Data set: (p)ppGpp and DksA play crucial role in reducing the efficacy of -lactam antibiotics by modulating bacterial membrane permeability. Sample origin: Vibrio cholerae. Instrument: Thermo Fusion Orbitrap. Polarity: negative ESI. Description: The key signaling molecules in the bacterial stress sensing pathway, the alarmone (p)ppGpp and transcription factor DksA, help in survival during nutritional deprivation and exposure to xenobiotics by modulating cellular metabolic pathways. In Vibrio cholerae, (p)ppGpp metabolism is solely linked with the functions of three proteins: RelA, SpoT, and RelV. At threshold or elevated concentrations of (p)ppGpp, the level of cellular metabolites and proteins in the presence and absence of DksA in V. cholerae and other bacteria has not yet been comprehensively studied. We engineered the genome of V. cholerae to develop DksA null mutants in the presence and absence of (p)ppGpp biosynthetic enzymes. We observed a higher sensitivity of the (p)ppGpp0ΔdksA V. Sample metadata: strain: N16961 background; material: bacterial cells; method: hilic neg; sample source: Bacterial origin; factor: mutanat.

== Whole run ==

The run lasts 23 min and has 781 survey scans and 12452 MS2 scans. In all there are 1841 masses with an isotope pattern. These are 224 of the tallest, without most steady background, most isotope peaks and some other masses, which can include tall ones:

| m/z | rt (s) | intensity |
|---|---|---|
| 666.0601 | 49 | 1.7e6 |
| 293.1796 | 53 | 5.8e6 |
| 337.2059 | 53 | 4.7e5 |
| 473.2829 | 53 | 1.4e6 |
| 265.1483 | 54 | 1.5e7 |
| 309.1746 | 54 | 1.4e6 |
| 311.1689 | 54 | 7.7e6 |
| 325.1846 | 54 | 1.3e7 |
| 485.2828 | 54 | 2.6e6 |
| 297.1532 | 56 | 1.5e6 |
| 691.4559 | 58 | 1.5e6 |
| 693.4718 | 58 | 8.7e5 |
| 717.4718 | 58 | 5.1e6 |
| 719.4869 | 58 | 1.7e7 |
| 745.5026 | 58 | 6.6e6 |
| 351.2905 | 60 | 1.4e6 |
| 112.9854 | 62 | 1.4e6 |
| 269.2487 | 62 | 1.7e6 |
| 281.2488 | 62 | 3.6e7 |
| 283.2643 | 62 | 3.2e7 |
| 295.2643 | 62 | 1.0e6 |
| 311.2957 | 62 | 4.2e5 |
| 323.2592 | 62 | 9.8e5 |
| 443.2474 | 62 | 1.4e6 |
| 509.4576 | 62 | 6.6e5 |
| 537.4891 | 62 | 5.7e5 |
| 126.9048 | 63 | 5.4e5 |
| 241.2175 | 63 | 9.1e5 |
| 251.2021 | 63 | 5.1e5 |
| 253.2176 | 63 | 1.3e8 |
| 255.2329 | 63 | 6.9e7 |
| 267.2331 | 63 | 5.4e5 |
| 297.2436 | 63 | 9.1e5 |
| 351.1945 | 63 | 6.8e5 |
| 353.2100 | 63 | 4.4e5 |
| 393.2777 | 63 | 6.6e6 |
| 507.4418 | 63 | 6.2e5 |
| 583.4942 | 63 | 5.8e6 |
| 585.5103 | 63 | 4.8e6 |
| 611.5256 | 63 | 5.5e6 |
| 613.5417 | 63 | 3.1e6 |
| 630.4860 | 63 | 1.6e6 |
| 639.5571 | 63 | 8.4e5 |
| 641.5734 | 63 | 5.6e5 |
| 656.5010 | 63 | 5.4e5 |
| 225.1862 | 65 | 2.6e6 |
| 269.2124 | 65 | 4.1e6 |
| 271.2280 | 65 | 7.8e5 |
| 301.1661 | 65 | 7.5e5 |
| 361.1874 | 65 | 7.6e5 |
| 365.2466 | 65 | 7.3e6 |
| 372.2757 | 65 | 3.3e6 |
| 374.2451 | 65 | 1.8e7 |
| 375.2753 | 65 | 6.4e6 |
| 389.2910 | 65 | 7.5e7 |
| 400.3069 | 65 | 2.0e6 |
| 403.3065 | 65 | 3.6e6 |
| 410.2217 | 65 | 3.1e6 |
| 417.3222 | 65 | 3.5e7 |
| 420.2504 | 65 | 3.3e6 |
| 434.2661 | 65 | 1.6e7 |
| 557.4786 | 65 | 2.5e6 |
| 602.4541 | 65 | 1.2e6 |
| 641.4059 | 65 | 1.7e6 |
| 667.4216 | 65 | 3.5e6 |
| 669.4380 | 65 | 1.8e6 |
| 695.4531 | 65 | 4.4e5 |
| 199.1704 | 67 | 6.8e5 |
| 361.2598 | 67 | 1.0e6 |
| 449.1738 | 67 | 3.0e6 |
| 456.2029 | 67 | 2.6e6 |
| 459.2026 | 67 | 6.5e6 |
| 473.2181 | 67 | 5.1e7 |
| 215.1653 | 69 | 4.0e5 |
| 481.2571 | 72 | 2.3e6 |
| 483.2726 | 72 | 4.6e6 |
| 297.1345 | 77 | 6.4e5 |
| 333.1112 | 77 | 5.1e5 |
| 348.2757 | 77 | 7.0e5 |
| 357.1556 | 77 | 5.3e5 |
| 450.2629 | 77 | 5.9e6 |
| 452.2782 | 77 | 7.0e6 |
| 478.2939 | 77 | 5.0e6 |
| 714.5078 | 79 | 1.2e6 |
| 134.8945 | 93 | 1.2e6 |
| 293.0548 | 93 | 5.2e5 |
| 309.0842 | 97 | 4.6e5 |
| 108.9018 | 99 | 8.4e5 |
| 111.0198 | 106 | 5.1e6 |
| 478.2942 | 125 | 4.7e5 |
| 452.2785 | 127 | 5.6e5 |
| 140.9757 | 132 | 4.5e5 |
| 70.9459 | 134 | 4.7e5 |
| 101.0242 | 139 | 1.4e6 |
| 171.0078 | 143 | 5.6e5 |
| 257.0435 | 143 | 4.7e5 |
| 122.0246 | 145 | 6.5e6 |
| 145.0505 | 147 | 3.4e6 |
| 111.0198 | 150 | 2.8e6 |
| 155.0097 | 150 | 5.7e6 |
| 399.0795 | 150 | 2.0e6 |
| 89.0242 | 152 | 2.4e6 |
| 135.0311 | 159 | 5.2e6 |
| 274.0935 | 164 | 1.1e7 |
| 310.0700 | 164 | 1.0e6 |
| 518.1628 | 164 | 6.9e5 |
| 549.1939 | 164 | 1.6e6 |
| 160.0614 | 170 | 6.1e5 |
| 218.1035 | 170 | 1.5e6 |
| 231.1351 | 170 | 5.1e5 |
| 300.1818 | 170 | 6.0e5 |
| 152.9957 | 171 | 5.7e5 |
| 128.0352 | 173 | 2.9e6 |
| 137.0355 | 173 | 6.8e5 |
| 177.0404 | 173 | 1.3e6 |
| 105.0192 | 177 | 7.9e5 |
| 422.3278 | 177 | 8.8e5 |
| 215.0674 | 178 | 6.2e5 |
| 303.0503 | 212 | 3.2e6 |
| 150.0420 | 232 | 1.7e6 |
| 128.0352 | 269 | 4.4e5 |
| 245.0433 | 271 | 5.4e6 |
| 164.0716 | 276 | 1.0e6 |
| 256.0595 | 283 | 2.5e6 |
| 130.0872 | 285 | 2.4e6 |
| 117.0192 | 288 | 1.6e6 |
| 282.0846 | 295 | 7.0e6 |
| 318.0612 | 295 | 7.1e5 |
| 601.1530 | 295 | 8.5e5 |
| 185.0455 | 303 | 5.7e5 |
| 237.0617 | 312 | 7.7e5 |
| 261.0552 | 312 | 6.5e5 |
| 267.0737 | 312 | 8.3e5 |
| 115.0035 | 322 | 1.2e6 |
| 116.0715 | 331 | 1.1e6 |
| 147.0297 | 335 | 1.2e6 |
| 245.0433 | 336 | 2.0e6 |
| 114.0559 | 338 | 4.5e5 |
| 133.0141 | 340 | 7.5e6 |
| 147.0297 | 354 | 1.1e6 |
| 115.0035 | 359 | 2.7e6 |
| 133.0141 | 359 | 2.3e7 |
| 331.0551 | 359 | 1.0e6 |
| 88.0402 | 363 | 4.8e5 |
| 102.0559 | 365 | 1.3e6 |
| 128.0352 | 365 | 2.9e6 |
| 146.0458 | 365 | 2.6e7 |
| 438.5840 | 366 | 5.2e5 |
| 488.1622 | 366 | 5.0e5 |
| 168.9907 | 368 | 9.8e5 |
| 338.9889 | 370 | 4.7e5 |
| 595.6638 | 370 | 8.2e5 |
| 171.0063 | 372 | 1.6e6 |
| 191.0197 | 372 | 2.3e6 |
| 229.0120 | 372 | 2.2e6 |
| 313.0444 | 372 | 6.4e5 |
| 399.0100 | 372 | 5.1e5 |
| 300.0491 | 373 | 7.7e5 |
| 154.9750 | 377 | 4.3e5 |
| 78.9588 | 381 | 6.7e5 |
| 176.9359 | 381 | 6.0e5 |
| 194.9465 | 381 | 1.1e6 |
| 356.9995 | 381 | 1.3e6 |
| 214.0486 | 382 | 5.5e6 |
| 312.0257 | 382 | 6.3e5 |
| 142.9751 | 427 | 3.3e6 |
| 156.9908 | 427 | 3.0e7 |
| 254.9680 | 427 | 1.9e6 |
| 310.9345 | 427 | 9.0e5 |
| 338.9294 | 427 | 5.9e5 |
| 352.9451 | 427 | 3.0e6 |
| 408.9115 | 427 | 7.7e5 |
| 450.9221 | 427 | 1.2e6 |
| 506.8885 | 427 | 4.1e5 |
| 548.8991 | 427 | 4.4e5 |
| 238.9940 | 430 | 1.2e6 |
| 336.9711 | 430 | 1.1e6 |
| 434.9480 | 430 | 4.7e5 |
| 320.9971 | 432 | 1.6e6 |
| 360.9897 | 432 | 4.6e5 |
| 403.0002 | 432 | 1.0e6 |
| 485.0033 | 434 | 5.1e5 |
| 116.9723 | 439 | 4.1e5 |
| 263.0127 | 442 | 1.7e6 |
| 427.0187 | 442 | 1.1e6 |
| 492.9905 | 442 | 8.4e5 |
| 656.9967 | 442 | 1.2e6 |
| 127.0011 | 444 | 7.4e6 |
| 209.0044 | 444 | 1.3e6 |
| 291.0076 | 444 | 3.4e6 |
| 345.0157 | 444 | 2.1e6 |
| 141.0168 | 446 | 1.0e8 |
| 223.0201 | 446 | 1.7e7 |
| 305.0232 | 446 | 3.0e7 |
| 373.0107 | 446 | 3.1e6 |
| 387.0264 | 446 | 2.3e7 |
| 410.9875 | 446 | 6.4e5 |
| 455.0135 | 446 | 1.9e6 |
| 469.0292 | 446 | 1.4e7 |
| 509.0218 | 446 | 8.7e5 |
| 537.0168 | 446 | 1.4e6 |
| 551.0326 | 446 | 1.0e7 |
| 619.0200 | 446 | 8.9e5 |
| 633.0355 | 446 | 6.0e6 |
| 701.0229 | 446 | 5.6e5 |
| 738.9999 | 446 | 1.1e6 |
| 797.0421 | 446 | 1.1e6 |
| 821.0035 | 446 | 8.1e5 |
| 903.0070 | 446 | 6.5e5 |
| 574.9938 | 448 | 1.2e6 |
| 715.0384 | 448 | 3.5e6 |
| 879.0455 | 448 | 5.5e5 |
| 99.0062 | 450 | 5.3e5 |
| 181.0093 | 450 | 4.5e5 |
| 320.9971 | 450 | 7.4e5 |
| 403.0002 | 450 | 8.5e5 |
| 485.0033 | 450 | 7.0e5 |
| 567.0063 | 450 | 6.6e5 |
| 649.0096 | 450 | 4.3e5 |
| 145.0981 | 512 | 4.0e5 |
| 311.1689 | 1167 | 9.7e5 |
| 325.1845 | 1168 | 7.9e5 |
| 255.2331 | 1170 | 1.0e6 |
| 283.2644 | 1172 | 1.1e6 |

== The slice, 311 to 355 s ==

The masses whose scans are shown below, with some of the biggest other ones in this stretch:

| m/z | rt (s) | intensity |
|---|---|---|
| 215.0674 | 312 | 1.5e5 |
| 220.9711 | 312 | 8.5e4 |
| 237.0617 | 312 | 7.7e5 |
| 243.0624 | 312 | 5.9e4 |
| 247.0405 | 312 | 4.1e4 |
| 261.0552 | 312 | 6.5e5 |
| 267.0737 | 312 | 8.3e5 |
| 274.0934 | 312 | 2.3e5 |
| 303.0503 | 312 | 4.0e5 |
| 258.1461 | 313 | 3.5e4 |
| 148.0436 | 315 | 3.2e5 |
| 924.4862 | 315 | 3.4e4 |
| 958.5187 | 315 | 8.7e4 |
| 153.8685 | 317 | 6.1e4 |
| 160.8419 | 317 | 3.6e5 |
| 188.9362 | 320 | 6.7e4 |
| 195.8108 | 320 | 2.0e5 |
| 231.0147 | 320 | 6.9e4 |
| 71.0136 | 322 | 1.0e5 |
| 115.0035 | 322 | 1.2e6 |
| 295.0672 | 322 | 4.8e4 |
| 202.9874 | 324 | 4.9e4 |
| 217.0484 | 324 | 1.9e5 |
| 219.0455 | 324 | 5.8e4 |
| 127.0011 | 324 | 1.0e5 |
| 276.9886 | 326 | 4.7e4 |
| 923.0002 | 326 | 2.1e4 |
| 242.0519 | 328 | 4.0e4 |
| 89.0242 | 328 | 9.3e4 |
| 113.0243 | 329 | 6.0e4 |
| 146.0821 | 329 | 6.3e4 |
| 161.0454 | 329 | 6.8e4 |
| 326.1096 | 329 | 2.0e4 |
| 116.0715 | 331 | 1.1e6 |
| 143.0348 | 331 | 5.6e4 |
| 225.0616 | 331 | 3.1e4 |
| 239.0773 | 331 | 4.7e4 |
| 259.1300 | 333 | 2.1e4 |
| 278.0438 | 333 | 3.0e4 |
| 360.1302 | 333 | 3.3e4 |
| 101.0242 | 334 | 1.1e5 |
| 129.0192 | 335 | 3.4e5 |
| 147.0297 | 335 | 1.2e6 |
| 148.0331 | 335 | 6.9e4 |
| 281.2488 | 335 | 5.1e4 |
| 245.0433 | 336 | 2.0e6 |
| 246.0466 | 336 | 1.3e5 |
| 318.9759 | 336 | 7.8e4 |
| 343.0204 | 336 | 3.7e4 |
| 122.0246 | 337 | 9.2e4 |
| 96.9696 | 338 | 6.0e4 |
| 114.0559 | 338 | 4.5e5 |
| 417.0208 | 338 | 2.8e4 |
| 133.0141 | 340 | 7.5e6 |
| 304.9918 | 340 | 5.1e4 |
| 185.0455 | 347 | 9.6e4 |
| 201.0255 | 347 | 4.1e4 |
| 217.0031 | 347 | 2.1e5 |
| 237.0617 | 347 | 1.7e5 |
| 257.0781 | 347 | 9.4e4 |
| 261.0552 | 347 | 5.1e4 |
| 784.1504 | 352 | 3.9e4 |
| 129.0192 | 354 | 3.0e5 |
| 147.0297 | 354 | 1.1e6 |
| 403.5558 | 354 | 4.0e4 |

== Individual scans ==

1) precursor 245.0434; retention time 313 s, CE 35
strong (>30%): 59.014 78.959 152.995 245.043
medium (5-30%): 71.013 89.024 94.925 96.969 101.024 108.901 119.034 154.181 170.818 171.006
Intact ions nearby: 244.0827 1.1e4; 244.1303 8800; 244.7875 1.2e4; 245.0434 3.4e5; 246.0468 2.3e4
Composition C6H14O8P-; not identified further. Class: Organic phosphoric acids and derivatives.
Peak assignments:
  59.014: C2H3O2-
  71.013: C3H3O2-
  78.959: O3P-
  89.024: C3H5O3-
  96.969: H2O4P-
  101.024: C4H5O3-
  119.034: C4H7O4-
  152.995: C3H6O5P- loss of C3H8O3
  171.006: C3H8O6P- loss of C3H6O2
  245.043: precursor

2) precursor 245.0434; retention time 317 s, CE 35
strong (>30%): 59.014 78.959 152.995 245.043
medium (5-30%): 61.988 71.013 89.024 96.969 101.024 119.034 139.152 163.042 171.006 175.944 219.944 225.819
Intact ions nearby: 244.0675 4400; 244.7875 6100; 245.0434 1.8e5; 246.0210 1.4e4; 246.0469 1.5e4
Composition C6H14O8P-; not identified further. Class: Organic phosphoric acids and derivatives.
Peak assignments:
  59.014: C2H3O2-
  71.013: C3H3O2-
  78.959: O3P-
  89.024: C3H5O3-
  96.969: H2O4P-
  101.024: C4H5O3-
  119.034: C4H7O4-
  152.995: C3H6O5P- loss of C3H8O3
  171.006: C3H8O6P- loss of C3H6O2
  245.043: precursor

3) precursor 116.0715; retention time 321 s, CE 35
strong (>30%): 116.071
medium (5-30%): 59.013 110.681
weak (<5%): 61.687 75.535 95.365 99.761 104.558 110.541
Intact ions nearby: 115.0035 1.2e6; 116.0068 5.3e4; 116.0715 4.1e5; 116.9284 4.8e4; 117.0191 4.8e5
Composition C5H10NO2-; not identified further. This scan alone may not settle the call.

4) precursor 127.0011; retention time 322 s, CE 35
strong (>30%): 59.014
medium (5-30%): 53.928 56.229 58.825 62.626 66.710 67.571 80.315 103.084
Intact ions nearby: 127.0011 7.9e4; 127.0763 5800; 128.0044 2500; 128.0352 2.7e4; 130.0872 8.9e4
[M+Na-2H]- of C3H6O4, probably Glyceric acid, O=C(O)C(O)CO. This ion alone may not settle the call.
Peak assignments:
  59.014: C2H3O2- acetate or sugar cross-ring ion

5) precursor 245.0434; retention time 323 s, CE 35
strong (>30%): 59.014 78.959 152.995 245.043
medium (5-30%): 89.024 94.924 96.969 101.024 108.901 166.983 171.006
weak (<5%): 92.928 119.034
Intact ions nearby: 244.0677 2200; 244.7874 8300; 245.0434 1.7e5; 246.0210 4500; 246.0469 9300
Composition C6H14O8P-; not identified further. Class: Organic phosphoric acids and derivatives.
Peak assignments:
  59.014: C2H3O2-
  78.959: O3P-
  89.024: C3H5O3-
  96.969: H2O4P-
  101.024: C4H5O3-
  119.034: C4H7O4-
  152.995: C3H6O5P- loss of C3H8O3
  171.006: C3H8O6P- loss of C3H6O2
  245.043: precursor

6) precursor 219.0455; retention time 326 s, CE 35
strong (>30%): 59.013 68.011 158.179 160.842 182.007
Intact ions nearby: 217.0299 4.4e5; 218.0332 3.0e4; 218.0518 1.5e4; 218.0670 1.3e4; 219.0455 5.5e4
Composition C6H14ClO6-; not identified further. What was isolated is the M+2 isotope of that ion.

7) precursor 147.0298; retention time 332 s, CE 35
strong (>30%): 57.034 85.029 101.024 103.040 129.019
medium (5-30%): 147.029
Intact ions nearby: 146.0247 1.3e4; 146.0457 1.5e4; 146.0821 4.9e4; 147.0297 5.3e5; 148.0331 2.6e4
Putatively 2-Hydroxyglutaric acid (C5H8O5, [M-H]-): O=C(O)CCC(O)C(=O)O The isomer 3-Hydroxyglutaric acid (O=C(O)CC(O)CC(=O)O) fits about as well.
Peak assignments:
  57.034: C3H5O- loss of C2H2O4
  85.029: C4H5O2- loss of CH2O3
  101.024: C4H5O3- loss of CH2O2
  103.040: C4H7O3- loss of CO2
  129.019: C5H5O4- loss of H2O
  147.029: precursor

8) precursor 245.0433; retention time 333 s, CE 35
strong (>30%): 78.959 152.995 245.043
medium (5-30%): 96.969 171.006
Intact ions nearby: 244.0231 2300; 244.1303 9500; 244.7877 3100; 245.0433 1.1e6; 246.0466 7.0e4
Composition C6H14O8P-; not identified further.
Peak assignments:
  78.959: O3P-
  96.969: H2O4P-
  152.995: C3H6O5P- loss of C3H8O3
  171.006: C3H8O6P- loss of C3H6O2
  245.043: precursor

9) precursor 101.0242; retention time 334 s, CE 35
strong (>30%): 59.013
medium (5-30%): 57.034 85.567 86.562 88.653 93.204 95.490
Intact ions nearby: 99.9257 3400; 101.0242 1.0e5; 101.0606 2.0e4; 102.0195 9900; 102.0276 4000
Composition C4H5O3-; not identified further.
Peak assignments:
  57.034: C3H5O- loss of CO2
  59.013: C2H3O2- loss of C2H2O

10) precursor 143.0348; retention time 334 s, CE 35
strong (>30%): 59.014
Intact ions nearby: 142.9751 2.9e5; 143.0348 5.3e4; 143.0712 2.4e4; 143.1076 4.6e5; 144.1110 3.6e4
Best ion formula, uncertain: C6H7O4-. The spectrum may be mixed.
Peak assignments:
  59.014: C2H3O2- loss of C4H4O2

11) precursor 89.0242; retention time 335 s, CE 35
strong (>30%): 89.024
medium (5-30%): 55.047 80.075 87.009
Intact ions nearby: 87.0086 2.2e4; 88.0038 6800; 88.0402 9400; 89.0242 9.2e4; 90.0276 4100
Best ion formula, uncertain: C3H5O3-.

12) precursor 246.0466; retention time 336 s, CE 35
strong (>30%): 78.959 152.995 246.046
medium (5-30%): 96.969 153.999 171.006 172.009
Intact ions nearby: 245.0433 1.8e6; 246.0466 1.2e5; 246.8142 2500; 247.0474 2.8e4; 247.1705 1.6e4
Ion C6H14O8P-, likely [M-H]- of C6H15O8P; structure open. What was isolated is the M+1 isotope of that ion.

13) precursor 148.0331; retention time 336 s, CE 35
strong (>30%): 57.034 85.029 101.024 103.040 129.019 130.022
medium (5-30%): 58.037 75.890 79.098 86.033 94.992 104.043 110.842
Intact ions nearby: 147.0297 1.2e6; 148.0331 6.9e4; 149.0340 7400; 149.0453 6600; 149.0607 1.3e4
[M-H]- of C5H8O5, probably 2-Hydroxyglutaric acid, O=C(O)CCC(O)C(=O)O. What was isolated is the M+1 isotope of that ion.

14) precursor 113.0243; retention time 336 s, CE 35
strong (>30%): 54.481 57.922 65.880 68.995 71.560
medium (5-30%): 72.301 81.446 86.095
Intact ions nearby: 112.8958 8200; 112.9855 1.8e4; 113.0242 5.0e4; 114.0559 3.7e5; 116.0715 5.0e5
Ion C5H5O3-, likely [M-H]- of C5H6O3; structure open. Some main peaks are unassigned, so the spectrum may be mixed.

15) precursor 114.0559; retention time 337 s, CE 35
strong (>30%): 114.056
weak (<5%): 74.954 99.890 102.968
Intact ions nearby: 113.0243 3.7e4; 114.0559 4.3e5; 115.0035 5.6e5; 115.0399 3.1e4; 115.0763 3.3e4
Best ion formula, uncertain: C5H8NO2-.

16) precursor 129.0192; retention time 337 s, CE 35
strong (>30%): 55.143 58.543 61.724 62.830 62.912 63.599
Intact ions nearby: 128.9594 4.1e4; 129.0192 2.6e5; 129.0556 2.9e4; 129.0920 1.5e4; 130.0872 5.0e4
Appears at about the same time as scan 7, which has this ion among its fragments, so it may be a piece formed before the scan. Going by this scan only: Composition C5H5O4-; not identified further. This ion alone may not settle the call. Some main peaks are unassigned, so the spectrum may be mixed.

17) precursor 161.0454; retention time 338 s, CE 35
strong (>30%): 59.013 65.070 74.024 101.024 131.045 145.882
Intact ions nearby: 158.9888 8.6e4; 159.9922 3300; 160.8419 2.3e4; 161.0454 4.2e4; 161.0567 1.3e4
Composition C6H9O5-; not identified further.

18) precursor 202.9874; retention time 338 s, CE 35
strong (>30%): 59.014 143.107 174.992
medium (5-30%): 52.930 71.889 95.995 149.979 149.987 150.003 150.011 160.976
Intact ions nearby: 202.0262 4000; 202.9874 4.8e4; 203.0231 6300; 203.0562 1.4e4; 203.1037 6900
Neutral losses: CO to 174.992, C2H2O to 160.976. Formula: undetermined. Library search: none.

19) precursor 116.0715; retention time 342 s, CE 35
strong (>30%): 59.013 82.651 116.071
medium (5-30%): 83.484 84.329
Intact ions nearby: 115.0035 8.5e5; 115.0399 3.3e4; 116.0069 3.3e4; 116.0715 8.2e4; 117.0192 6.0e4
Composition C5H10NO2-; not identified further. This scan alone may not settle the call.

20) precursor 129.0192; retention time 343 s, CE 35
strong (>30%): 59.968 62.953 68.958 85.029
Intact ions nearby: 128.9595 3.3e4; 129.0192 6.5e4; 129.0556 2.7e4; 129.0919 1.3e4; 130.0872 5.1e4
Elutes with scan 7, whose fragments include this mass, so it may be a piece broken off in the ion source. Without that clue: Composition C5H5O4-; not identified further. Some main peaks are unassigned, so the spectrum may be mixed. The spectrum may be mixed.

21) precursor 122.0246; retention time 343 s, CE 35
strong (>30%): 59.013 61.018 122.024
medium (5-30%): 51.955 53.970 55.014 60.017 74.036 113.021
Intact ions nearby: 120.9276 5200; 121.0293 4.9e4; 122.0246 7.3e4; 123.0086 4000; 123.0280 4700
Best ion formula, uncertain: C6H4NO2-. This scan alone may not settle the call.

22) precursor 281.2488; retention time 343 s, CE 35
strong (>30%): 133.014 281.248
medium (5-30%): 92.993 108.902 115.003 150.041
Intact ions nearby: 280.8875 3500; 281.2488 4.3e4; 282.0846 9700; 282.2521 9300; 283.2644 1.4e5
Best ion formula, uncertain: C18H33O2-. This scan alone may not settle the call. Some main peaks are unassigned, so the spectrum may be mixed.

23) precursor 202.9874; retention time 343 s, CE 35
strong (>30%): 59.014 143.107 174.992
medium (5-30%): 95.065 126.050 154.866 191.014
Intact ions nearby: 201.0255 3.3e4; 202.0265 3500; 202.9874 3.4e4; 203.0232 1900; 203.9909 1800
Neutral losses: CO to 174.992. Formula: undetermined. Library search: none.

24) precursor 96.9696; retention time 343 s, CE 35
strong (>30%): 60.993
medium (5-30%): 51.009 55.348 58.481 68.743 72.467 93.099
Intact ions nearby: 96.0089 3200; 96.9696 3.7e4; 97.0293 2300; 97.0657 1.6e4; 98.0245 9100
Best ion formula, uncertain: CH2ClO3-.
Structure candidates, most likely first:
  Carbonic acid, O=C(O)O as [M+Cl]- (0.25)
  chloromethanetriol, OC(O)(O)Cl as [M-H]- (0.10)
  other (0.65)
Peak assignments:
  60.993: CHO3- loss of HCl

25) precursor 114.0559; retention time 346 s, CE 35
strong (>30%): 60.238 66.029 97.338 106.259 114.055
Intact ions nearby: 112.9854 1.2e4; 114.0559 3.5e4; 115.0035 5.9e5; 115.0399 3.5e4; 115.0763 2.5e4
Best ion formula, uncertain: C5H8NO2-. This scan alone may not settle the call. Some main peaks are unassigned, so the spectrum may be mixed.

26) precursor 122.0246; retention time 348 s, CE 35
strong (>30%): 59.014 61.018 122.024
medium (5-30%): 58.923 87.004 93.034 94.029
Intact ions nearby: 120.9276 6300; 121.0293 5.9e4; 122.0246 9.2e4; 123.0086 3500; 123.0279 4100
Ion C6H4NO2-, likely [M-H]- of C6H5NO2; structure open.

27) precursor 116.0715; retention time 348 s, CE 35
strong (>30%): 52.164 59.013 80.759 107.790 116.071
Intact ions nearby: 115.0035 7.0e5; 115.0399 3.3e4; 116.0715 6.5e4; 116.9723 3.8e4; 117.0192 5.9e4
Composition C5H10NO2-; not identified further. This scan alone may not settle the call.

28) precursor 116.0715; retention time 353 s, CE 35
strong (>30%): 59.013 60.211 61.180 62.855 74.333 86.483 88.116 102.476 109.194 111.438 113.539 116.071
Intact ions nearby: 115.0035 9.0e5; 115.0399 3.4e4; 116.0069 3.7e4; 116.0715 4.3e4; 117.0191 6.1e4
Composition C5H10NO2-; not identified further. This scan alone may not settle the call. Some main peaks are unassigned, so the spectrum may be mixed. The spectrum may be mixed.

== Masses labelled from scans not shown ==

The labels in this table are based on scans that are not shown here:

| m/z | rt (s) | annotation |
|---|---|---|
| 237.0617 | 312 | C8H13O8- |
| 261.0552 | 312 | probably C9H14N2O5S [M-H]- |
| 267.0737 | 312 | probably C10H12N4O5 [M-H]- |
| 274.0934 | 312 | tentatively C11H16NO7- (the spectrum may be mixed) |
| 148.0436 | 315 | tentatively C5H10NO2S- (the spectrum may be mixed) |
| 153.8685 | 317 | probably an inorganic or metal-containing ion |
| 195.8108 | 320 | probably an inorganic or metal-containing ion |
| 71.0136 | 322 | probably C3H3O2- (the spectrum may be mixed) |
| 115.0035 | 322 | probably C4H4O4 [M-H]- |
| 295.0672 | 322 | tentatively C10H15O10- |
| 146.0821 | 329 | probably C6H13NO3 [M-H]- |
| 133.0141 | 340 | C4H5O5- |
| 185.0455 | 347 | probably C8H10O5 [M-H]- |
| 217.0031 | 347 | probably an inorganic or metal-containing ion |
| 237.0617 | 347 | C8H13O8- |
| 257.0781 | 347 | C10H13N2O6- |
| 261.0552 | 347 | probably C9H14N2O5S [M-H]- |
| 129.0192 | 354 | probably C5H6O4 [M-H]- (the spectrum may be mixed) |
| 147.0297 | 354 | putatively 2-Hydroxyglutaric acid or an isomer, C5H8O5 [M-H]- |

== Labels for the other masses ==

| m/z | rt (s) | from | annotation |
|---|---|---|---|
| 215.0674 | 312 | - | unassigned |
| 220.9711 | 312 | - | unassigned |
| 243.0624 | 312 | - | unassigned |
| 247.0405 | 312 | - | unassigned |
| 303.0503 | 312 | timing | probably [M+Cl]- of the molecule that gives 267.0737 (C10H12N4O5) |
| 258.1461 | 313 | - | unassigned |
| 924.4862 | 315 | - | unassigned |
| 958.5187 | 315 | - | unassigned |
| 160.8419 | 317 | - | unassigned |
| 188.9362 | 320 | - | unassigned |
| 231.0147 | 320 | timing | probably [2M-H]- of the molecule that gives 115.0035 (C4H4O4) |
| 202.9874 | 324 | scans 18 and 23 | unassigned |
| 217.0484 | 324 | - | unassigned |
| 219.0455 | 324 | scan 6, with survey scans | probably an isotope peak of 217.0484 |
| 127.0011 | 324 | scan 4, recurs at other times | likely Glyceric acid, C3H6O4 [M+Na-2H]- (perhaps background, or a peak's tail) |
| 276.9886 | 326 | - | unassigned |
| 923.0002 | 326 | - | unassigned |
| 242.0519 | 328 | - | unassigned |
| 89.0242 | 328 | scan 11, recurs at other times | tentatively C3H5O3- (perhaps background, or a peak's tail) |
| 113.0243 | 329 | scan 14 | probably C5H6O3 [M-H]- (the spectrum may be mixed) |
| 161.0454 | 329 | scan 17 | probably C6H9O5- |
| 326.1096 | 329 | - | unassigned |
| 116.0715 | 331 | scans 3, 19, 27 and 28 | probably C5H10NO2- |
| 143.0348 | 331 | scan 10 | tentatively C6H7O4- (the spectrum may be mixed) |
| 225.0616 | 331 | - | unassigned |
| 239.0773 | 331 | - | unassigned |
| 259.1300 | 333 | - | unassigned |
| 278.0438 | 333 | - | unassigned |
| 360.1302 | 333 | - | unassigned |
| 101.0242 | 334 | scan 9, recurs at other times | C4H5O3- (perhaps background, or a peak's tail) |
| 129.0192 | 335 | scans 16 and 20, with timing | C5H5O4-, probably an in-source fragment of the molecule that gives 147.0297 (putatively 2-Hydroxyglutaric acid or an isomer) |
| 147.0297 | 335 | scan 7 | putatively 2-Hydroxyglutaric acid or an isomer, C5H8O5 [M-H]- |
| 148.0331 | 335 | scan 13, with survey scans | probably an isotope peak of 147.0297 |
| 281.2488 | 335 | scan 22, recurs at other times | tentatively C18H33O2- (the spectrum may be mixed) (perhaps background, or a peak's tail) |
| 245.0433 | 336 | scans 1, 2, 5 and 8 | C6H14O8P- |
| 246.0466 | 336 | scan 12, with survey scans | probably an isotope peak of 245.0433 |
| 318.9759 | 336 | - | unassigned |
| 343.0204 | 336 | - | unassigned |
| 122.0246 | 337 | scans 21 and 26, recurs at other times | probably C6H5NO2 [M-H]- (perhaps background, or a peak's tail) |
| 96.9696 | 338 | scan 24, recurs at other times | tentatively CH2ClO3- (perhaps background, or a peak's tail) |
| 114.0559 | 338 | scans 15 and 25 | tentatively C5H8NO2- |
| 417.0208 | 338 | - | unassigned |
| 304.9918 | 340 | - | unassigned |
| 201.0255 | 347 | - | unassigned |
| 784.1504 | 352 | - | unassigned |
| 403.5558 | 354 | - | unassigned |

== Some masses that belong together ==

- At 312 s, 2 masses probably come from one molecule, C10H12N4O5: 267.0737 [M-H]- and 303.0503 [M+Cl]-.
- At 322 s, 2 masses probably come from one molecule, C4H4O4: 115.0035 [M-H]- and 231.0147 [2M-H]-.
- At 335 s, 2 masses probably come from one molecule, putatively 2-Hydroxyglutaric acid or an isomer (C5H8O5): 147.0297 [M-H]- and 129.0192 fragment.